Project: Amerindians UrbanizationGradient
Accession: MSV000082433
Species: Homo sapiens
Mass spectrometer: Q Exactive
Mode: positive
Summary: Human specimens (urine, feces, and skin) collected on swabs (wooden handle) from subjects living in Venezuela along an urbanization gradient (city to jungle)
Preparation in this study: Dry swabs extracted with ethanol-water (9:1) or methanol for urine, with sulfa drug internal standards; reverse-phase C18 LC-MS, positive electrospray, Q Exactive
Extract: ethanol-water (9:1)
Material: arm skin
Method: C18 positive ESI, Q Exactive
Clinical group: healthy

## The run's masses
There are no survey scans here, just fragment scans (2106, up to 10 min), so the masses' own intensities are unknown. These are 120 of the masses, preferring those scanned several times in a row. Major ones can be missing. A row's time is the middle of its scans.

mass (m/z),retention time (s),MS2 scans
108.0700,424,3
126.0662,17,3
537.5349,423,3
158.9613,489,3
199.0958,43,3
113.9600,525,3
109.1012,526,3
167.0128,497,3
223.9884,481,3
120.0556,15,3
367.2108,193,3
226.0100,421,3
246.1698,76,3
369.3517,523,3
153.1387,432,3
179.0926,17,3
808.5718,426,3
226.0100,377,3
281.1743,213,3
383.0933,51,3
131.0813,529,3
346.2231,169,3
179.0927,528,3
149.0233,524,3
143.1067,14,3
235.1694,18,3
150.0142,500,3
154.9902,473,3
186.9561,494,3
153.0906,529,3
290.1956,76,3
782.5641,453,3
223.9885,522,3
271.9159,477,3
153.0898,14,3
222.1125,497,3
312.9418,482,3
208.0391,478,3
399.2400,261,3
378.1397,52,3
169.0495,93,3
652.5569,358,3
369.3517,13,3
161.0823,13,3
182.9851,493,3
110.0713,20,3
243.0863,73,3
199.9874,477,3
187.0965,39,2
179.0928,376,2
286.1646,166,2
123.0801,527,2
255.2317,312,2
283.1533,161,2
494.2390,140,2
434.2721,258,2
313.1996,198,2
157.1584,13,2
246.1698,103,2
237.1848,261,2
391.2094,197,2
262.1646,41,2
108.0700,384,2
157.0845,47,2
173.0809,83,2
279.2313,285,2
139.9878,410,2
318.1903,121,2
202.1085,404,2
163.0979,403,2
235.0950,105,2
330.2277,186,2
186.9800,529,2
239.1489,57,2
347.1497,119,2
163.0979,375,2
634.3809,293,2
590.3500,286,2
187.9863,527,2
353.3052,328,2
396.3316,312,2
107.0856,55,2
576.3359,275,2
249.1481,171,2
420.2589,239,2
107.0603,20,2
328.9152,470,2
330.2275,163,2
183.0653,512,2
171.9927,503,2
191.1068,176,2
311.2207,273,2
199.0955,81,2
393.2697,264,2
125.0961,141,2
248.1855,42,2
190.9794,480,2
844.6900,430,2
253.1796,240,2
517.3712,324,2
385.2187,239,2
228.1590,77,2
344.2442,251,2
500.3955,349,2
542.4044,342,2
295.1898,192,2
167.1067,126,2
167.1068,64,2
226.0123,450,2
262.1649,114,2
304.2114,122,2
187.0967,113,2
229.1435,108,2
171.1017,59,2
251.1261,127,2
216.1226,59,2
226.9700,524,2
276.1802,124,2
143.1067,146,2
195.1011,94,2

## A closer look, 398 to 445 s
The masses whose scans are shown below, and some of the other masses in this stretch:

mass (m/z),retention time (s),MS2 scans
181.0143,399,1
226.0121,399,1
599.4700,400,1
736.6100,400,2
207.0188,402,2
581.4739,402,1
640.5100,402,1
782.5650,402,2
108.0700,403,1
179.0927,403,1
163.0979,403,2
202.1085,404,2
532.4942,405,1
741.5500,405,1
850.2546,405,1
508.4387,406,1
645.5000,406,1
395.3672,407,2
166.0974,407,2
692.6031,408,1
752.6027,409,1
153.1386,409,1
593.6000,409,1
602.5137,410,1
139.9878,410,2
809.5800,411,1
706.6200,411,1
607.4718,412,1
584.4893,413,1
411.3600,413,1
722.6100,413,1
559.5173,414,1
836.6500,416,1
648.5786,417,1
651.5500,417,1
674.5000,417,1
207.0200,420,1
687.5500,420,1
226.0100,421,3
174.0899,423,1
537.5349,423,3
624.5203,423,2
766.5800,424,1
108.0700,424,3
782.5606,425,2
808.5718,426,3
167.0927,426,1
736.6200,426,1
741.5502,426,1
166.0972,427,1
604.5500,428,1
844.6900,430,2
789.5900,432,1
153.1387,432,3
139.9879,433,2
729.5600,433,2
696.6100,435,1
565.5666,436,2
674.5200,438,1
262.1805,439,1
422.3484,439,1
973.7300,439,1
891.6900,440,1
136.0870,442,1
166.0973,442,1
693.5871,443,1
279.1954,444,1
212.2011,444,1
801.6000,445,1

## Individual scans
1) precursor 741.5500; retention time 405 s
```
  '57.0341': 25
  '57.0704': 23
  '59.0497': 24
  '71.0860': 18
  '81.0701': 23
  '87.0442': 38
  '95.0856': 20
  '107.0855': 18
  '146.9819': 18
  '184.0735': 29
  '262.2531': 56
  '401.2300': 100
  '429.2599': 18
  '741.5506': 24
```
Ion formula probably C42H77O10+. Another ion of the same compound would help confirm this. Estimated probability 0.59.
Assigned peaks: m/z 57.0341 C3H5O+; m/z 57.0704 C4H9+; m/z 59.0497 C3H7O+; m/z 71.0860 C5H11+; m/z 81.0701 C6H9+; m/z 87.0442 C4H7O2+; m/z 95.0856 C7H11+; m/z 107.0855 C8H11+; m/z 741.5506 C42H77O10+ precursor

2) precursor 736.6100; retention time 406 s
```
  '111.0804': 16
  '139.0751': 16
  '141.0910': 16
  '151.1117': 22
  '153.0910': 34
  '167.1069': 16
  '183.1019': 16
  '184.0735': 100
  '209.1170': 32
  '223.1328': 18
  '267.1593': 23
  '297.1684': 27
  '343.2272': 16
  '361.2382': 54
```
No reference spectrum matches. Formula: undetermined.

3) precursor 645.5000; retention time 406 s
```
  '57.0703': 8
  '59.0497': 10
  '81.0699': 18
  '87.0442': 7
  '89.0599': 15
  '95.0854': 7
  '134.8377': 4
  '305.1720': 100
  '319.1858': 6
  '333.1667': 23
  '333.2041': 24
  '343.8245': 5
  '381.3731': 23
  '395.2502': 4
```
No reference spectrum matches. Formula: undetermined. Low-mass fragments fit 95.0854 C7H11+, 89.0599 C4H9O2+, 87.0442 C4H7O2+, 81.0699 C6H9+, 59.0497 C3H7O+, 57.0703 C4H9+.

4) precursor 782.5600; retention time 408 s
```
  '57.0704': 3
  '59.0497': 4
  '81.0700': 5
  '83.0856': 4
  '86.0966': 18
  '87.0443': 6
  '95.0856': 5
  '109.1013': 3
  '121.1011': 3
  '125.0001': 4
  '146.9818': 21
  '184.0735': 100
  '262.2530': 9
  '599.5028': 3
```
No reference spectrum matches. Formula: undetermined. Low-mass fragments fit 87.0443 C4H7O2+, 86.0966 C5H12N+, 81.0700 C6H9+.

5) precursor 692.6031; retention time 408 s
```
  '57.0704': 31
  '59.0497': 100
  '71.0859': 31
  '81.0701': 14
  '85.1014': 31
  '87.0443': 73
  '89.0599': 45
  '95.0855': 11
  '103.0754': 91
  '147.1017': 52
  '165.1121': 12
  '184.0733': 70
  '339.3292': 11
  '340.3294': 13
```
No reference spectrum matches. Tentative formulas, best first: C39H82NO8+ 0.83. If C39H82NO8+: peaks explained: 165.1121 C7H17O4+, 147.1017 C7H15O3+, 103.0754 C5H11O2+, 95.0855 C7H11+, 87.0443 C4H7O2+, 85.1014 C6H13+, 81.0701 C6H9+, 71.0859 C5H11+, 59.0497 C3H7O+, 57.0704 C4H9+.

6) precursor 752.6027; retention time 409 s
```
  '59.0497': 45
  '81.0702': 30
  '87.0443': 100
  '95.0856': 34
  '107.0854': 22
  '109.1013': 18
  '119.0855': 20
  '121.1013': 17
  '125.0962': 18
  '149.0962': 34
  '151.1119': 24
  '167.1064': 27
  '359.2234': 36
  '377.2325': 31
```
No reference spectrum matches. Tentative formulas, best first: C44H82NO8+ 0.80. Top candidate: [M+H]+ of C44H81NO8. If C44H82NO8+: fragment formulas: 377.2325 C22H33O5+, 359.2234 C22H31O4+, 167.1064 C10H15O2+, 151.1119 C10H15O+, 119.0855 C9H11+, 109.1013 C8H13+, 107.0854 C8H11+, 95.0856 C7H11+, 87.0443 C4H7O2+, 81.0702 C6H9+, 59.0497 C3H7O+.

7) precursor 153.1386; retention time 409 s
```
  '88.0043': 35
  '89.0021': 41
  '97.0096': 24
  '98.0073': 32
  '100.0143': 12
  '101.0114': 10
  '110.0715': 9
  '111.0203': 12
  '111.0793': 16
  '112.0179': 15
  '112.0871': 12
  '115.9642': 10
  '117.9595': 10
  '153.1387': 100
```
The ion is C9H17N2+. Another ion of the same compound would help confirm this. Much of the strong signal is not assigned to this ion.

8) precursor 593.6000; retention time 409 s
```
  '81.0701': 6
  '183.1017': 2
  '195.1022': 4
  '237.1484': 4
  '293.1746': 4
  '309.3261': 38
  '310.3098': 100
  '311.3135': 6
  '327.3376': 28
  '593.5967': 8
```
[M+H]+ of C38H76N2O2; probably CCCCCCCCCCCCCCCCCC(=O)NCCNC(=O)CCCCCCCCCCCCCCCCC or a near isomer. Estimated probability 0.74. Likely class: Fatty Acyls.
Assigned peaks: m/z 81.0701 C6H9+; m/z 309.3261 C20H41N2+; m/z 310.3098 C20H40NO+; m/z 327.3376 C20H43N2O+; m/z 593.5967 C38H77N2O2+ precursor

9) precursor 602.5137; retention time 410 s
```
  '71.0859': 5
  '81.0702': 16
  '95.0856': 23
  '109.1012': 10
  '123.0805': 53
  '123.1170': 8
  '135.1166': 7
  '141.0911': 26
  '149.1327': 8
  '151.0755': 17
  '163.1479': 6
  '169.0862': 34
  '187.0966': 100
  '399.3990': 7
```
Ion C38H68NO4+, likely [M+NH4]+ of C38H64O4; structure open. Estimated probability 0.77.
Assigned peaks: m/z 71.0859 C5H11+; m/z 81.0702 C6H9+; m/z 95.0856 C7H11+; m/z 109.1012 C8H13+; m/z 123.1170 C9H15+; m/z 135.1166 C10H15+; m/z 141.0911 C8H13O2+; m/z 149.1327 C11H17+; m/z 151.0755 C9H11O2+; m/z 163.1479 C12H19+; m/z 169.0862 C9H13O3+; m/z 187.0966 C9H15O4+; m/z 399.3990 C29H51+

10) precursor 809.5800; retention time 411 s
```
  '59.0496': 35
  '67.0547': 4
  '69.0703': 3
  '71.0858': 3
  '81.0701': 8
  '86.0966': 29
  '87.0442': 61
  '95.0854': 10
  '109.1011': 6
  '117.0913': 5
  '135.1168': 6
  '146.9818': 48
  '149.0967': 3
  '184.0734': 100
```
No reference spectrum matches. Formula: undetermined. Low-mass fragments fit 135.1168 C10H15+, 117.0913 C6H13O2+, 109.1011 C8H13+, 95.0854 C7H11+, 87.0442 C4H7O2+, 86.0966 C5H12N+, 81.0701 C6H9+, 59.0496 C3H7O+.

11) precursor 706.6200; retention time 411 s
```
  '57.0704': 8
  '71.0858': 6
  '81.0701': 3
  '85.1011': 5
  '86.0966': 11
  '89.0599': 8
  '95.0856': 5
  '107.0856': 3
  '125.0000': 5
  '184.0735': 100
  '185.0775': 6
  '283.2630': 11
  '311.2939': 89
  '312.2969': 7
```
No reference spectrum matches. Formula: undetermined. Low-mass fragments fit 95.0856 C7H11+, 89.0599 C4H9O2+, 86.0966 C5H12N+, 85.1011 C6H13+, 71.0858 C5H11+, 57.0704 C4H9+.

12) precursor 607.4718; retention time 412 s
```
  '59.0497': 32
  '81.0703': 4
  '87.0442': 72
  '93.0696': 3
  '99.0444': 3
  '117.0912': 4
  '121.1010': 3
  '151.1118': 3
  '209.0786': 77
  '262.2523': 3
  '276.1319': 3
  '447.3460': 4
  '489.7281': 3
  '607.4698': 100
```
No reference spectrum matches. Formula: undetermined. Low-mass fragments fit 117.0912 C6H13O2+, 87.0442 C4H7O2+, 59.0497 C3H7O+.

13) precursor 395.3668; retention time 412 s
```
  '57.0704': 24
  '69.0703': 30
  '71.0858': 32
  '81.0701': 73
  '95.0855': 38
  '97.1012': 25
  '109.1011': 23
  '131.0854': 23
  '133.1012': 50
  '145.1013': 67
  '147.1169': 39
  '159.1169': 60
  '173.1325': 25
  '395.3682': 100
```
Ion C29H47+, likely [M+H-2H2O]+ of C29H50O2; structure open. Estimated probability 0.86. Likely class: Steroids and steroid derivatives.
Assigned peaks: m/z 57.0704 C4H9+; m/z 69.0703 C5H9+; m/z 71.0858 C5H11+; m/z 81.0701 C6H9+; m/z 95.0855 C7H11+; m/z 97.1012 C7H13+; m/z 109.1011 C8H13+; m/z 131.0854 C10H11+; m/z 145.1013 C11H13+; m/z 147.1169 C11H15+; m/z 159.1169 C12H15+; m/z 173.1325 C13H17+; m/z 395.3682 C29H47+ precursor

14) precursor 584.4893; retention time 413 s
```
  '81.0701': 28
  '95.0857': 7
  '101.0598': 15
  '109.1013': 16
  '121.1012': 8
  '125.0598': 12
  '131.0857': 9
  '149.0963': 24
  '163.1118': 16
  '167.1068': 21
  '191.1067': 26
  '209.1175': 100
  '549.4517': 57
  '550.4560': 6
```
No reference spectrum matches. Tentative formulas, best first: C34H66NO6+ 0.80. Top candidate: [M+NH4]+ of C34H62O6. If C34H66NO6+: fragments: 549.4517 C34H61O5+, 209.1175 C12H17O3+, 191.1067 C12H15O2+, 167.1068 C10H15O2+, 163.1118 C11H15O+, 131.0857 C10H11+, 125.0598 C7H9O2+, 109.1013 C8H13+, 101.0598 C5H9O2+, 95.0857 C7H11+, 81.0701 C6H9+. Mass differences fit H2O + NH3 to 549.4517.

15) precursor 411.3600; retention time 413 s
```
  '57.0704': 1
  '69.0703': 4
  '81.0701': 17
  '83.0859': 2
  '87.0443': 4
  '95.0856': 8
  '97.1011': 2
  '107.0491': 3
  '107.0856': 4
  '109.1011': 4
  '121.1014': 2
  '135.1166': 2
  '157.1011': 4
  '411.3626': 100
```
Ion C29H47O+, likely [M+H]+ of C29H46O; structure open. Estimated probability 0.80. Likely class: Steroids and steroid derivatives.
Assigned peaks: m/z 57.0704 C4H9+; m/z 69.0703 C5H9+; m/z 81.0701 C6H9+; m/z 83.0859 C6H11+; m/z 95.0856 C7H11+; m/z 97.1011 C7H13+; m/z 107.0491 C7H7O+; m/z 107.0856 C8H11+; m/z 109.1011 C8H13+; m/z 135.1166 C10H15+; m/z 157.1011 C12H13+; m/z 411.3626 C29H47O+ precursor
Possible structures (probability): Stigmasta-3,5-dien-7-one, CCC(CCC(C)C1CCC2C3C(=O)C=C4C=CCCC4(C)C3CCC12C)C(C)C as [M+H]+, p=0.32; CCC(CCC(C)C1CCC2C3C(=O)C=C4CC(O)CCC4(C)C3CCC12C)C(C)C as [M+H-H2O]+, p=0.06; Stigmasta-4,6-dien-3-one, CCC(CCC(C)C1CCC2C3C=CC4=CC(=O)CCC4(C)C3CCC12C)C(C)C as [M+H]+, p=0.04; something else, p=0.58

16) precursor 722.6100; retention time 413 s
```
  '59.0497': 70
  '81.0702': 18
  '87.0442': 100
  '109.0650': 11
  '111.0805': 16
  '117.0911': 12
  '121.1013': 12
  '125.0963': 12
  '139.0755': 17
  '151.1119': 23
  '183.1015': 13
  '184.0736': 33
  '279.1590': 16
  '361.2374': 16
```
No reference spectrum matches. Formula: undetermined. Low-mass fragments fit 109.0650 C7H9O+, 87.0442 C4H7O2+, 81.0702 C6H9+, 59.0497 C3H7O+.

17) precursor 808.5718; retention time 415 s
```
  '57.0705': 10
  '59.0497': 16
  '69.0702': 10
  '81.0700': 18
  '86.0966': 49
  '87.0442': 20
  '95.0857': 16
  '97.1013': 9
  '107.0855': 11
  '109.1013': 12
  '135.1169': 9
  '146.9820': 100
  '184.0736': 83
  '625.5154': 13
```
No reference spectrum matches. Formula: undetermined. Low-mass fragments fit 135.1169 C10H15+, 109.1013 C8H13+, 107.0855 C8H11+, 97.1013 C7H13+, 95.0857 C7H11+, 87.0442 C4H7O2+, 86.0966 C5H12N+, 81.0700 C6H9+, 69.0702 C5H9+, 59.0497 C3H7O+, 57.0705 C4H9+.

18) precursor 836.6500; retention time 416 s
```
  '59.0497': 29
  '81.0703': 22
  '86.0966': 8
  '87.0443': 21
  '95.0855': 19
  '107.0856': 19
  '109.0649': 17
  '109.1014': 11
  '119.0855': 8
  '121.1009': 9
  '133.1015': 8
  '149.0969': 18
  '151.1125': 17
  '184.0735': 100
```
Ion formula probably C49H91NO7P+.
Assigned peaks: m/z 59.0497 C3H7O+; m/z 81.0703 C6H9+; m/z 86.0966 C5H12N+; m/z 87.0443 C4H7O2+; m/z 95.0855 C7H11+; m/z 107.0856 C8H11+; m/z 109.0649 C7H9O+; m/z 109.1014 C8H13+; m/z 119.0855 C9H11+; m/z 151.1125 C10H15O+; m/z 184.0735 C5H15NO4P+

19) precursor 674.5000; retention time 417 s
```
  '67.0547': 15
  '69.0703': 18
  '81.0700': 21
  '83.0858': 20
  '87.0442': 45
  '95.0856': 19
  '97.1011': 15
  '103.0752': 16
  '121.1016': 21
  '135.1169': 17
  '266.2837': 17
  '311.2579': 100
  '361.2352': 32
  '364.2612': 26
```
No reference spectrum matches. Formula: undetermined. Low-mass fragments fit 135.1169 C10H15+, 97.1011 C7H13+, 95.0856 C7H11+, 87.0442 C4H7O2+, 83.0858 C6H11+, 81.0700 C6H9+, 69.0703 C5H9+, 67.0547 C5H7+.

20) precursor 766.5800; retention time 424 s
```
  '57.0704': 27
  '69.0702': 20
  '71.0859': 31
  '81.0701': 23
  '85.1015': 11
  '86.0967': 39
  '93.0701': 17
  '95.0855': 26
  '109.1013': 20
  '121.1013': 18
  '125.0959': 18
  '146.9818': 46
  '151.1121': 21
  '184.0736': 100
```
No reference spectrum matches. Formula: undetermined. Low-mass fragments fit 151.1121 C10H15O+, 109.1013 C8H13+, 95.0855 C7H11+, 93.0701 C7H9+, 86.0967 C5H12N+, 85.1015 C6H13+, 81.0701 C6H9+, 71.0859 C5H11+, 69.0702 C5H9+, 57.0704 C4H9+.

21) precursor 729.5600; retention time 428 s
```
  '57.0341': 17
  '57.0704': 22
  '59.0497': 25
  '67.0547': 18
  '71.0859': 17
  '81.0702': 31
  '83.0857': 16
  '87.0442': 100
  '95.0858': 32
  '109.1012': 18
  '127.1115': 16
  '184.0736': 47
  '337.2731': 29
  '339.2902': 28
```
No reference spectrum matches. Formula: undetermined. Low-mass fragments fit 109.1012 C8H13+, 95.0858 C7H11+, 87.0442 C4H7O2+, 83.0857 C6H11+, 81.0702 C6H9+, 71.0859 C5H11+, 67.0547 C5H7+, 59.0497 C3H7O+, 57.0704 C4H9+, 57.0341 C3H5O+.

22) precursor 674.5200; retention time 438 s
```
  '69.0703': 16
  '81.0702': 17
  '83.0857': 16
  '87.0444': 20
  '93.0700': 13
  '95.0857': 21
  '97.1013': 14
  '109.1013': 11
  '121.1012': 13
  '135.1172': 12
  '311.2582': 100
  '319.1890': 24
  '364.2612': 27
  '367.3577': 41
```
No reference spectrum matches. Tentative formulas, best first: C37H72NO9+ 0.72. If C37H72NO9+: fragments: 367.3577 C24H47O2+, 319.1890 C19H27O4+, 311.2582 C19H35O3+, 135.1172 C10H15+, 109.1013 C8H13+, 97.1013 C7H13+, 95.0857 C7H11+, 93.0700 C7H9+, 87.0444 C4H7O2+, 83.0857 C6H11+, 81.0702 C6H9+, 69.0703 C5H9+.

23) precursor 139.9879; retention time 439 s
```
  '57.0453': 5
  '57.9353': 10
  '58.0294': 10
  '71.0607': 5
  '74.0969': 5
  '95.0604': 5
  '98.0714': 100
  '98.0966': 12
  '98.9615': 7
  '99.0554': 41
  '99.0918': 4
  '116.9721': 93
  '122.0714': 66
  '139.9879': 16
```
Likely inorganic or metal-containing ion. This scan alone may not settle the call. Estimated probability 0.78.

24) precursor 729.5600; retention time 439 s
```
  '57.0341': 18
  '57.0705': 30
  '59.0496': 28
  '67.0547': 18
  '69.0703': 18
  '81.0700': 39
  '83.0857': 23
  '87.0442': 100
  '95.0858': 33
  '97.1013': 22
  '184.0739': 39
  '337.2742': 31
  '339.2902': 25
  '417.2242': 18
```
Ion formula probably C41H79NO7P+. The selected precursor is its M+1 isotope peak. Estimated probability 0.53.

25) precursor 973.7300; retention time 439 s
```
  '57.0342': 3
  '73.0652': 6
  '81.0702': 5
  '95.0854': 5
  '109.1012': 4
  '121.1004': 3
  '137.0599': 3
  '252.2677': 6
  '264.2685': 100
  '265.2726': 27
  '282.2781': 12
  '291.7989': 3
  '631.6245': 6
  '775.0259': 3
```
Ion formula probably C57H102N2O8P+. Estimated probability 0.51.
Assigned peaks: m/z 73.0652 C4H9O+; m/z 81.0702 C6H9+; m/z 95.0854 C7H11+; m/z 109.1012 C8H13+; m/z 252.2677 C17H34N+; m/z 264.2685 C18H34N+; m/z 282.2781 C18H36NO+

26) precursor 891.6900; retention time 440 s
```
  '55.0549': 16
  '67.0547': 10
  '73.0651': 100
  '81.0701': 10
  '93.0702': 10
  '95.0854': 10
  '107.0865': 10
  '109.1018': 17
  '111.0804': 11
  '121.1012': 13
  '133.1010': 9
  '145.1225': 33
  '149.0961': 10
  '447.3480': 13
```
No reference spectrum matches. Formula: undetermined. Low-mass fragments fit 145.1225 C8H17O2+, 109.1018 C8H13+, 107.0865 C8H11+, 95.0854 C7H11+, 93.0702 C7H9+, 81.0701 C6H9+, 73.0651 C4H9O+, 67.0547 C5H7+, 55.0549 C4H7+.

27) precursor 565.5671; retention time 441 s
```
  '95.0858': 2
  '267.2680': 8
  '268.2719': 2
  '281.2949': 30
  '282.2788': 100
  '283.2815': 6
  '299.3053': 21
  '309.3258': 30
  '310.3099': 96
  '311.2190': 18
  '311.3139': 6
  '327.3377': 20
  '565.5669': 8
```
[M+H]+ of C36H72N2O2; probably N-[2-(hexadecanoylamino)ethyl]octadecanamide, CCCCCCCCCCCCCCCCCC(=O)NCCNC(=O)CCCCCCCCCCCCCCC or a near isomer. Estimated probability 0.73. Likely class: Fatty Acyls.
Assigned peaks: m/z 267.2680 C18H35O+; m/z 281.2949 C18H37N2+; m/z 282.2788 C18H36NO+; m/z 299.3053 C18H39N2O+; m/z 309.3258 C20H41N2+; m/z 310.3099 C20H40NO+; m/z 327.3377 C20H43N2O+; m/z 565.5669 C36H73N2O2+ precursor

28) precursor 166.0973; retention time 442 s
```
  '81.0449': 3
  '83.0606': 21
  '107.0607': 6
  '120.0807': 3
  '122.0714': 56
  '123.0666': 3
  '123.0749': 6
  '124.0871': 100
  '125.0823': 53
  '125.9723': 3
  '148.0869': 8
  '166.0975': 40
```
Ion C8H12N3O+, likely [M+H]+ of C8H11N3O; structure open. Estimated probability 0.89.
Assigned peaks: m/z 83.0606 C4H7N2+ loss of C4H5NO; m/z 107.0607 C6H7N2+ loss of C2H5NO; m/z 122.0714 C6H8N3+ loss of C2H4O; m/z 124.0871 C6H10N3+ loss of C2H2O; m/z 148.0869 C8H10N3+ loss of H2O; m/z 166.0975 C8H12N3O+ precursor
Possible structures for C8H11N3O [M+H]+ (probability): N-[(2-methylpyrimidin-4-yl)methyl]acetamide, CC(=O)NCc1ccnc(C)n1, p=0.05; CC(=O)Cc1cnc(C)nc1N (in silico), p=0.05; Cc1ncc(CCC=O)c(N)n1 (in silico), p=0.03; something else, p=0.87

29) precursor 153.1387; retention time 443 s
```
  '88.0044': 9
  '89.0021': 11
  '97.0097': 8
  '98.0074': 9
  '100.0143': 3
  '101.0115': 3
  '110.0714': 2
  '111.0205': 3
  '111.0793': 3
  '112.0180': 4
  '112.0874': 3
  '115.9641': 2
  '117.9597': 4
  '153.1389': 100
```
The ion is C9H17N2+. This scan alone may not settle the call.

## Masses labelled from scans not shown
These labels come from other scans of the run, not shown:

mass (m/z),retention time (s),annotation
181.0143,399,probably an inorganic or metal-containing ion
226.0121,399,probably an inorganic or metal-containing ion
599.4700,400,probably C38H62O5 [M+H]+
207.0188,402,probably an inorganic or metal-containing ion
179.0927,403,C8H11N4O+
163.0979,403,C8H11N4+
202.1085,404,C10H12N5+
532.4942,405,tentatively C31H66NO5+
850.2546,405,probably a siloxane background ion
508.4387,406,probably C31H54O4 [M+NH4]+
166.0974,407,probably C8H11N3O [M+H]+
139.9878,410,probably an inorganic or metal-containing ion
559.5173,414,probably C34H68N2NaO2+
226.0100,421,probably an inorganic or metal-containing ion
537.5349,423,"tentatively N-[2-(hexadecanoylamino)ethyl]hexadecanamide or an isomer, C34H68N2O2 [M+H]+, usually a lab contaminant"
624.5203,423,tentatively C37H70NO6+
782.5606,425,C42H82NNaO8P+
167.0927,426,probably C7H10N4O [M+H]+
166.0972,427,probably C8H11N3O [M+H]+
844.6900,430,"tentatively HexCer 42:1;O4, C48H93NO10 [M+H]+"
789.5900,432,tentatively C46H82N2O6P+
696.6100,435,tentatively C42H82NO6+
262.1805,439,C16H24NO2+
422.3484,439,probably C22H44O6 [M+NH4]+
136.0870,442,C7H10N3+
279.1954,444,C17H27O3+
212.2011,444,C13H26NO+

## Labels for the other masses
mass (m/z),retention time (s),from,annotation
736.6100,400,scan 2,unknown
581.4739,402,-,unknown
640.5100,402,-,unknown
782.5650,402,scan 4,unknown
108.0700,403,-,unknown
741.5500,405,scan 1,tentatively C42H77O10+
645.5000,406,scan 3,unknown
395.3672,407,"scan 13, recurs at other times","probably C29H50O2 [M+H-2H2O]+ (perhaps background, or a peak's tail)"
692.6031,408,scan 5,unknown
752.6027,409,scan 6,unknown
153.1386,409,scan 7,probably C9H17N2+ (the spectrum may be mixed)
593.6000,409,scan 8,"likely CCCCCCCCCCCCCCCCCC(=O)NCCNC(=O)CCCCCCCCCCCCCCCCC or an isomer, C38H76N2O2 [M+H]+, usually a lab contaminant"
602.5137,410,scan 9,probably C38H64O4 [M+NH4]+
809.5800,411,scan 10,unknown
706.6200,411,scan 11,unknown
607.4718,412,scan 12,unknown
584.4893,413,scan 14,unknown
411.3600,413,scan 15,probably C29H46O [M+H]+
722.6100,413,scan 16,unknown
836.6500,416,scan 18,tentatively C49H91NO7P+
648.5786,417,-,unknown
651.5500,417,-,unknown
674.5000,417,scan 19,unknown
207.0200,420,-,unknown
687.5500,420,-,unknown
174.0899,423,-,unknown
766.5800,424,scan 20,unknown
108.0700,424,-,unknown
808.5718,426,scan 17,unknown
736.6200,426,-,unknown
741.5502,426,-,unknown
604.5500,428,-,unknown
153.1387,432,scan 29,probably C9H17N2+
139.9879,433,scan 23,probably an inorganic or metal-containing ion
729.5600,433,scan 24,perhaps an isotope peak of C41H79NO7P+
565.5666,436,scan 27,"likely N-[2-(hexadecanoylamino)ethyl]octadecanamide or an isomer, C36H72N2O2 [M+H]+, usually a lab contaminant"
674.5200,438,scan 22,unknown
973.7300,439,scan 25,tentatively C57H102N2O8P+
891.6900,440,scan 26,unknown
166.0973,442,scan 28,probably C8H11N3O [M+H]+
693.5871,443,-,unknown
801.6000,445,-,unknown